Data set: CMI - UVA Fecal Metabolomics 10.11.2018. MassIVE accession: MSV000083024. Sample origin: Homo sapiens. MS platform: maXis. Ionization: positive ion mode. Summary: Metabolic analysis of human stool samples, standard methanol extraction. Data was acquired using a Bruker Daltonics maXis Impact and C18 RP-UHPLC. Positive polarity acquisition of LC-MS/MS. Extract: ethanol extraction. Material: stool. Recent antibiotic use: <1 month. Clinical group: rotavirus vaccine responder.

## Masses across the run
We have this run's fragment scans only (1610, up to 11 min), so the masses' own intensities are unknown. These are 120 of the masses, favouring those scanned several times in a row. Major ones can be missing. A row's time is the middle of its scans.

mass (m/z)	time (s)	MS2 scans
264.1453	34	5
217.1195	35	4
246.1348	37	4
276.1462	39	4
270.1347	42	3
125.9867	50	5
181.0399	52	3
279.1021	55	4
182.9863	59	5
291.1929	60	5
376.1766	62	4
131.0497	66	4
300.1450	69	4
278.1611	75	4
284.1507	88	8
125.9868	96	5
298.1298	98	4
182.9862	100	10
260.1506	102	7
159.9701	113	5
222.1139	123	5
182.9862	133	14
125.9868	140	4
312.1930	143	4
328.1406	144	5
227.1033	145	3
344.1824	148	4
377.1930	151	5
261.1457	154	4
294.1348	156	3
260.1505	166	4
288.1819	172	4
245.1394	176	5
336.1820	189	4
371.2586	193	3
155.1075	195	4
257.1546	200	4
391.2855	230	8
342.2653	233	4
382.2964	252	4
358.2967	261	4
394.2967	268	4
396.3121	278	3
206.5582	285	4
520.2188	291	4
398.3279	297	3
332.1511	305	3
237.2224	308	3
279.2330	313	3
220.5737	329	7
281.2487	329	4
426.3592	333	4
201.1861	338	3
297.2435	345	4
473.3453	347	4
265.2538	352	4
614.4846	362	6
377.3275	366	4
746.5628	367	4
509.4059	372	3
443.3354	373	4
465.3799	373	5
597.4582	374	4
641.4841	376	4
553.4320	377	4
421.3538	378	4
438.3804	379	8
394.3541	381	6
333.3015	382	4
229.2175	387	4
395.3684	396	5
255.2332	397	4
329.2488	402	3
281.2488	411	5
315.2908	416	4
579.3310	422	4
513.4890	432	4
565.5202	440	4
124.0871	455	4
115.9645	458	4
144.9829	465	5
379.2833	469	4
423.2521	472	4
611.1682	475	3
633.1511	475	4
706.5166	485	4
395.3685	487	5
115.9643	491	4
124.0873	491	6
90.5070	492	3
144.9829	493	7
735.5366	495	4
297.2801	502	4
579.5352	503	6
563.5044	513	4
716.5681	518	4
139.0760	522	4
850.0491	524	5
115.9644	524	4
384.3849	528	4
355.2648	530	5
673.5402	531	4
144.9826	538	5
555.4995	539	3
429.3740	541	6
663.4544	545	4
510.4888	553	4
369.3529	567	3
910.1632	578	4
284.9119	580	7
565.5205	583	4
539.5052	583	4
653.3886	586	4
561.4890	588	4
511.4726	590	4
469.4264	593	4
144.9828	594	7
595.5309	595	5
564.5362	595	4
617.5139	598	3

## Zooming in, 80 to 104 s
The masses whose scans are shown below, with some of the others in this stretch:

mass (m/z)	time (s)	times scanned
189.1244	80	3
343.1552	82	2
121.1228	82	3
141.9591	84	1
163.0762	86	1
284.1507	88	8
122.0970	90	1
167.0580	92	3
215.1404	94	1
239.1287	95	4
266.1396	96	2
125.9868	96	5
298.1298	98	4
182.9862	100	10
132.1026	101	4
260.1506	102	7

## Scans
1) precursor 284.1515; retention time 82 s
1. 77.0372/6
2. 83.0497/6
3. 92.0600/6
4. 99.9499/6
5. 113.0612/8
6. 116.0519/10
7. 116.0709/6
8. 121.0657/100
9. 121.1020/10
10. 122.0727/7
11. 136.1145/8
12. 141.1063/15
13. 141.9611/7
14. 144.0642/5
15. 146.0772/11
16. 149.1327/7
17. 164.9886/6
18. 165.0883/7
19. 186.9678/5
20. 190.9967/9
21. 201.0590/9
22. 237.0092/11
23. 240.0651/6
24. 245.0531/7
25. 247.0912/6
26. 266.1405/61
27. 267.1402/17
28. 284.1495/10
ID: Ion formula probably C15H18N5O+. Estimated probability 0.58.
Chance of each structure for C15H17N5O [M+H]+: [3-[[6-(dimethylamino)purin-9-yl]methyl]phenyl]methanol, CN(C)c1ncnc2c1ncn2Cc1cccc(CO)c1, p=21%; 9-[(3-methoxyphenyl)methyl]-N,N-dimethylpurin-6-amine, COc1cccc(Cn2cnc3c(N(C)C)ncnc32)c1, p=7%; 9-[(4-methoxyphenyl)methyl]-N,N-dimethylpurin-6-amine, COc1ccc(Cn2cnc3c(N(C)C)ncnc32)cc1, p=3%; other, p=69%
Fragment ions: 284.1495 C15H18N5O+ precursor; 266.1405 C15H16N5+ loss of H2O; 121.1020 C9H13+; 121.0657 C8H9O+; 83.0497 C5H7O+

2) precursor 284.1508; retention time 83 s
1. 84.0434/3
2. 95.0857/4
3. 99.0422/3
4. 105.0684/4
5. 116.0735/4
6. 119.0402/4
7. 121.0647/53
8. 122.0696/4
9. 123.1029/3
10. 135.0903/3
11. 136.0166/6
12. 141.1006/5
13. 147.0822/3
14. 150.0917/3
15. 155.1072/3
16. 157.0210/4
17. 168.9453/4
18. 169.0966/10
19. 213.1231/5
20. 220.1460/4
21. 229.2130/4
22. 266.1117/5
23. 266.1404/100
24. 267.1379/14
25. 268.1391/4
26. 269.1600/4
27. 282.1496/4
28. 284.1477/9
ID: [M+H]+ of C14H21NO5; a weak lead is 3,4,5,6-tetrahydroxy-2-(2-phenylethylamino)hexanal, O=CC(NCCc1ccccc1)C(O)C(O)C(O)CO or something close to it. A better scan would help confirm this. Estimated probability 0.56.
Chance of each structure for C14H21NO5 [M+H]+: 3,4,5,6-tetrahydroxy-2-(2-phenylethylamino)hexanal, O=CC(NCCc1ccccc1)C(O)C(O)C(O)CO, p=40%; other, p=60%
Fragment ions: 284.1477 C14H22NO5+ precursor; 266.1404 C14H20NO4+ loss of H2O; 121.0647 C8H9O+

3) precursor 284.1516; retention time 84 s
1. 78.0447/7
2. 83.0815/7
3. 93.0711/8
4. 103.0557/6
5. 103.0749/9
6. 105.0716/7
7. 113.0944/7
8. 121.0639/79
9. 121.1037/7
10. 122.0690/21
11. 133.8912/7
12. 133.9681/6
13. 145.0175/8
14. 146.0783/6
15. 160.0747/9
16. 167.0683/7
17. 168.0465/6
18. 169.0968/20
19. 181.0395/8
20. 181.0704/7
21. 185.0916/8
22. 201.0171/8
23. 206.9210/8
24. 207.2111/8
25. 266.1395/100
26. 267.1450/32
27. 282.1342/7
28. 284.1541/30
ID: Ion formula probably C14H22NO5+. A better scan would help confirm this.

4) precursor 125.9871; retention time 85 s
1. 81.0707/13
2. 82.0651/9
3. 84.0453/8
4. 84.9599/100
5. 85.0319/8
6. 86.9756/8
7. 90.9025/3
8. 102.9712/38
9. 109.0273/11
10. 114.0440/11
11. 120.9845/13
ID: Likely calcium adduct ion: CaC3H4NO2+. Estimated probability 0.65.

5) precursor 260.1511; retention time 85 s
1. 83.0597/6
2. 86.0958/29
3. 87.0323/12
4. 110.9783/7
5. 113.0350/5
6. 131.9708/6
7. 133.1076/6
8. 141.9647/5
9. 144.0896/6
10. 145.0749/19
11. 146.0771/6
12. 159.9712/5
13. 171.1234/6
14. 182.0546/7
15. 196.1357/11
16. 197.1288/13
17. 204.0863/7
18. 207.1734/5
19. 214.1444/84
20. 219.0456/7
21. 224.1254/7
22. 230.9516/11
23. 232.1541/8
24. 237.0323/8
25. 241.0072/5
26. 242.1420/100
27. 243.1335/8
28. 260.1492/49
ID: Ion formula probably C12H22NO5+. A better scan would help confirm this.

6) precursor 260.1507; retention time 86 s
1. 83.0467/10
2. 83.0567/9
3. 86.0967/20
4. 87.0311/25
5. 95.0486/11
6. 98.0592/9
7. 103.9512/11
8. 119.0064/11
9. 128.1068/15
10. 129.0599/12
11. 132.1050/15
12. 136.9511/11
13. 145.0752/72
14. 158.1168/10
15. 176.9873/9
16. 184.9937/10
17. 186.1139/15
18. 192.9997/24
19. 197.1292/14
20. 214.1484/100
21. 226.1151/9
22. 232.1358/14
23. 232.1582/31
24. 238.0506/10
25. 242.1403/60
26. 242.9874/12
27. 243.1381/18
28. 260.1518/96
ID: The ion is C12H22NO5+.

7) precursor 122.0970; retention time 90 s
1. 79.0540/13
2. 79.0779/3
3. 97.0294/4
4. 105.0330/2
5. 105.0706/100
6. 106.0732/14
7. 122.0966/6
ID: The ion is C8H12N+. Estimated probability 1.00. Likely class: Benzene and substituted derivatives.
Fragment ions: 122.0966 C8H12N+ precursor; 105.0706 C8H9+ loss of NH3; 79.0540 C6H7+ loss of C2H5N

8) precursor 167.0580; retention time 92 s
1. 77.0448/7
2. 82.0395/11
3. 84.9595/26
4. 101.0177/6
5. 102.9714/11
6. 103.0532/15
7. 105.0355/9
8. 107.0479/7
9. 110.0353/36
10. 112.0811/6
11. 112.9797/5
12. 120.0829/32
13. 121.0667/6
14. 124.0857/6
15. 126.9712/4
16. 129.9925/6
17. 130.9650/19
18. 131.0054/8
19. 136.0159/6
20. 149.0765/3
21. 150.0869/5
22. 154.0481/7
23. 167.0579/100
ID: Neutral losses: CH5N to 136.0159. By mass alone: 110.0353 C4H4N3O+. Formula: undetermined. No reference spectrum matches.

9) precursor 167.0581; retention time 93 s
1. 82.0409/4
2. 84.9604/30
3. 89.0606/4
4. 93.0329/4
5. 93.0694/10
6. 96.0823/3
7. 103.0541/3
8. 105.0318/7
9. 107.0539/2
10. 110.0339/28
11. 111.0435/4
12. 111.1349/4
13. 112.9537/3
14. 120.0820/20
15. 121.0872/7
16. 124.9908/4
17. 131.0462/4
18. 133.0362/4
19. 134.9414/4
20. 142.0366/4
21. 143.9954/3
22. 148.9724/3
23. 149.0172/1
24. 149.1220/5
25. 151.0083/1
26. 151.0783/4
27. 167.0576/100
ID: By mass alone: 103.0541 C8H7+, 89.0606 C4H9O2+. Formula: undetermined. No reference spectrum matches.

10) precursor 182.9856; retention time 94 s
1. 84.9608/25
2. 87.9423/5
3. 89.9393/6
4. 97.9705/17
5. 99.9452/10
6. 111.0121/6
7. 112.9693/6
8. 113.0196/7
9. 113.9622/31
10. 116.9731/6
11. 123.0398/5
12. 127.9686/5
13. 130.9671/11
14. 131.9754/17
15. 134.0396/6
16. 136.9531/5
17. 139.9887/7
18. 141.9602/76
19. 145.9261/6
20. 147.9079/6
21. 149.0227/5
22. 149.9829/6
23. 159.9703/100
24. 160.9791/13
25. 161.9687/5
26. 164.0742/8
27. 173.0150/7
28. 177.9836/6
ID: Likely inorganic or metal-containing ion. Estimated probability 0.65.

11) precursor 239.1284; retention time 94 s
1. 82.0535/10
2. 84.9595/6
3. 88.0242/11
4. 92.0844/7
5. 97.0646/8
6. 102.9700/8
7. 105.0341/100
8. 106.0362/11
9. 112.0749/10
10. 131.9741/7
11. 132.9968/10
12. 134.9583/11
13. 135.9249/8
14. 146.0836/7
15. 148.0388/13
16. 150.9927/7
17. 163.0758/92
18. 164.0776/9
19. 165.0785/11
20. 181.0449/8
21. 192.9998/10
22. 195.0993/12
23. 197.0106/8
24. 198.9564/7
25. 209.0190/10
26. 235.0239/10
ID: Ion C13H19O4+, likely [M+H]+ of C13H18O4; structure open. Estimated probability 0.81. Likely class: Benzene and substituted derivatives.
Fragment ions: 163.0758 C10H11O2+ loss of C3H8O2; 105.0341 C7H5O+; 97.0646 C6H9O+

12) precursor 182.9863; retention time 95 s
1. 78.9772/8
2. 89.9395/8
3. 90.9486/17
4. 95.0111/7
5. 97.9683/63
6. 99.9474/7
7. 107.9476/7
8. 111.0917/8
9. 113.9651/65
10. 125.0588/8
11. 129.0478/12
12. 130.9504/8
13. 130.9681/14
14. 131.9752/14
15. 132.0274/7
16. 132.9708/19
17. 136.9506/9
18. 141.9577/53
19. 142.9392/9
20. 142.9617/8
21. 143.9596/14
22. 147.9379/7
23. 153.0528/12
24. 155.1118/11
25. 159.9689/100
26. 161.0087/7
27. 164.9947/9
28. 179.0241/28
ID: Likely inorganic or metal-containing ion. Estimated probability 0.65.

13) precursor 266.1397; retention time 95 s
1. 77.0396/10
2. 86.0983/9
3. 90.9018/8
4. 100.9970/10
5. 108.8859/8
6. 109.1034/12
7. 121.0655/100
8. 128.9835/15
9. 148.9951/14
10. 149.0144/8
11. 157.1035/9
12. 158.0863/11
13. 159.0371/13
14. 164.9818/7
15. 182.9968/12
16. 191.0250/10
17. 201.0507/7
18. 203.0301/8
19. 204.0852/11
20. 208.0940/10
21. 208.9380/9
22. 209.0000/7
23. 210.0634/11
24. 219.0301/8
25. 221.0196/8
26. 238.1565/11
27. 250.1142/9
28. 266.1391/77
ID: Ion formula probably C14H20NO4+.

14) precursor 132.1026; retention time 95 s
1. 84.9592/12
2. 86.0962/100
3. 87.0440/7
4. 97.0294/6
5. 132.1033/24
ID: Ion C6H14NO2+, likely [M+H]+ of C6H13NO2; structure open. Estimated probability 0.90. Likely class: Carboxylic acids and derivatives.
Chance of each structure for C6H13NO2 [M+H]+: butylaminomethyl formate, CCCCNCOC=O, p=14%; other, p=86%
Fragment ions: 132.1033 C6H14NO2+ precursor; 87.0440 C4H7O2+ loss of C2H7N; 86.0962 C5H12N+ loss of CH2O2

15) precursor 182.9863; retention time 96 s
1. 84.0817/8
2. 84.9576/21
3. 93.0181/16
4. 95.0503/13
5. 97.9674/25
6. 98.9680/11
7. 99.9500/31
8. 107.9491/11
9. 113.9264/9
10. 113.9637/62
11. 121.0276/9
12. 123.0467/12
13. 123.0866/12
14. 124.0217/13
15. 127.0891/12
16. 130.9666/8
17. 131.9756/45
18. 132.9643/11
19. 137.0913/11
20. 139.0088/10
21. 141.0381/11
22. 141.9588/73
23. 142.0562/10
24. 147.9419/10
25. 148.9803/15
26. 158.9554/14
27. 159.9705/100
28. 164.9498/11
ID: Likely inorganic or metal-containing ion. Estimated probability 0.65.

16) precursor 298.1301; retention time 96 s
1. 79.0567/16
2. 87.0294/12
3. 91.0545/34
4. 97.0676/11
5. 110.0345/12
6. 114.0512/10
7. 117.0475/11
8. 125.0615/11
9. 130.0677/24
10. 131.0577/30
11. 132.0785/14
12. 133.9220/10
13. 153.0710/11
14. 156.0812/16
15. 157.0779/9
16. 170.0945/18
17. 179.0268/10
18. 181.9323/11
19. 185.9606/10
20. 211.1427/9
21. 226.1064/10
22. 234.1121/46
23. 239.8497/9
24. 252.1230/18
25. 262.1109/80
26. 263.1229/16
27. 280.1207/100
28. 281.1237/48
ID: The ion is C14H20NO6+.

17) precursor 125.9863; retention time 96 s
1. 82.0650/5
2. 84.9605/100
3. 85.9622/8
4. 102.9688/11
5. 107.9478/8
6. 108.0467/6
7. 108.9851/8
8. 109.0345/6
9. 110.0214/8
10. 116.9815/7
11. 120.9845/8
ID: Likely calcium adduct ion: CaC3H4NO2+. Estimated probability 0.65.

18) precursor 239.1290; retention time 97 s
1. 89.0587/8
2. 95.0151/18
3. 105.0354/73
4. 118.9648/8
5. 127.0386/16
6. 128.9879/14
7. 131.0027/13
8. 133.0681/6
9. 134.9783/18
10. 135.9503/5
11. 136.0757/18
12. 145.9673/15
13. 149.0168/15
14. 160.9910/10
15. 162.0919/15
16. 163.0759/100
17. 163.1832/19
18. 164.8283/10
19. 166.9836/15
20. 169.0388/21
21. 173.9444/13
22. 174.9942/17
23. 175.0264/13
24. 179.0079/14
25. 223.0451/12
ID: Ion formula probably C13H19O4+. Much of the strong signal is not assigned to this ion.

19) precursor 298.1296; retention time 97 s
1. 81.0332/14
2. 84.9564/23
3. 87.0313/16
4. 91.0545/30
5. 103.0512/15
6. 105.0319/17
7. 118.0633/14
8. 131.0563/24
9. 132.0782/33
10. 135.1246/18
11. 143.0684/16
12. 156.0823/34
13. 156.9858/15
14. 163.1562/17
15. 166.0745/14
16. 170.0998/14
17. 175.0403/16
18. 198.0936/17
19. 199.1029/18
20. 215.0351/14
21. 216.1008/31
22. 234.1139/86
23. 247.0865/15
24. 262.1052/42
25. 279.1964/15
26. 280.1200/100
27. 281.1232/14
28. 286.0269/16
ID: The ion is C14H20NO6+.

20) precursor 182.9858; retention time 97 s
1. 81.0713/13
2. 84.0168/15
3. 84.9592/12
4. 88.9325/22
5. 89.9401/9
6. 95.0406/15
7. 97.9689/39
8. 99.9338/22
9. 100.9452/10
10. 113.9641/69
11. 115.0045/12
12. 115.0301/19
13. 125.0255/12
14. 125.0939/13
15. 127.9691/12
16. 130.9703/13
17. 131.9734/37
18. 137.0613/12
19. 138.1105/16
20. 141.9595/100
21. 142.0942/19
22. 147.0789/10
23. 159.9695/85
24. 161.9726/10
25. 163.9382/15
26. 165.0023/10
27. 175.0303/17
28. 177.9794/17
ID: Likely inorganic or metal-containing ion. Estimated probability 0.65.

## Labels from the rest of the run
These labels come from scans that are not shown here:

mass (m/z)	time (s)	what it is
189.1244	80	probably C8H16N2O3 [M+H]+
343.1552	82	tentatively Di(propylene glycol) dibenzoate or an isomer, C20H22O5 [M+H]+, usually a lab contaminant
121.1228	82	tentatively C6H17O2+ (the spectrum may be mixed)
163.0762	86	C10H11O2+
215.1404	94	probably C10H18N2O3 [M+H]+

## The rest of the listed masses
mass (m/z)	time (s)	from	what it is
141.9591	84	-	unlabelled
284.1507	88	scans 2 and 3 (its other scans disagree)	tentatively 3,4,5,6-tetrahydroxy-2-(2-phenylethylamino)hexanal or an isomer, C14H21NO5 [M+H]+
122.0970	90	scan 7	C8H12N+
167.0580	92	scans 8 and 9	unlabelled
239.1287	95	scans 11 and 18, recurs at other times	probably C13H18O4 [M+H]+ (perhaps background, or a peak's tail)
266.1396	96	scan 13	tentatively C14H20NO4+
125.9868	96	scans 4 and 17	probably a calcium adduct ion
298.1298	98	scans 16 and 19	probably C14H20NO6+
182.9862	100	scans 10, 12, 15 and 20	probably an inorganic or metal-containing ion
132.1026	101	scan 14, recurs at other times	probably C6H13NO2 [M+H]+ (perhaps background, or a peak's tail)
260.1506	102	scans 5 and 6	tentatively C12H22NO5+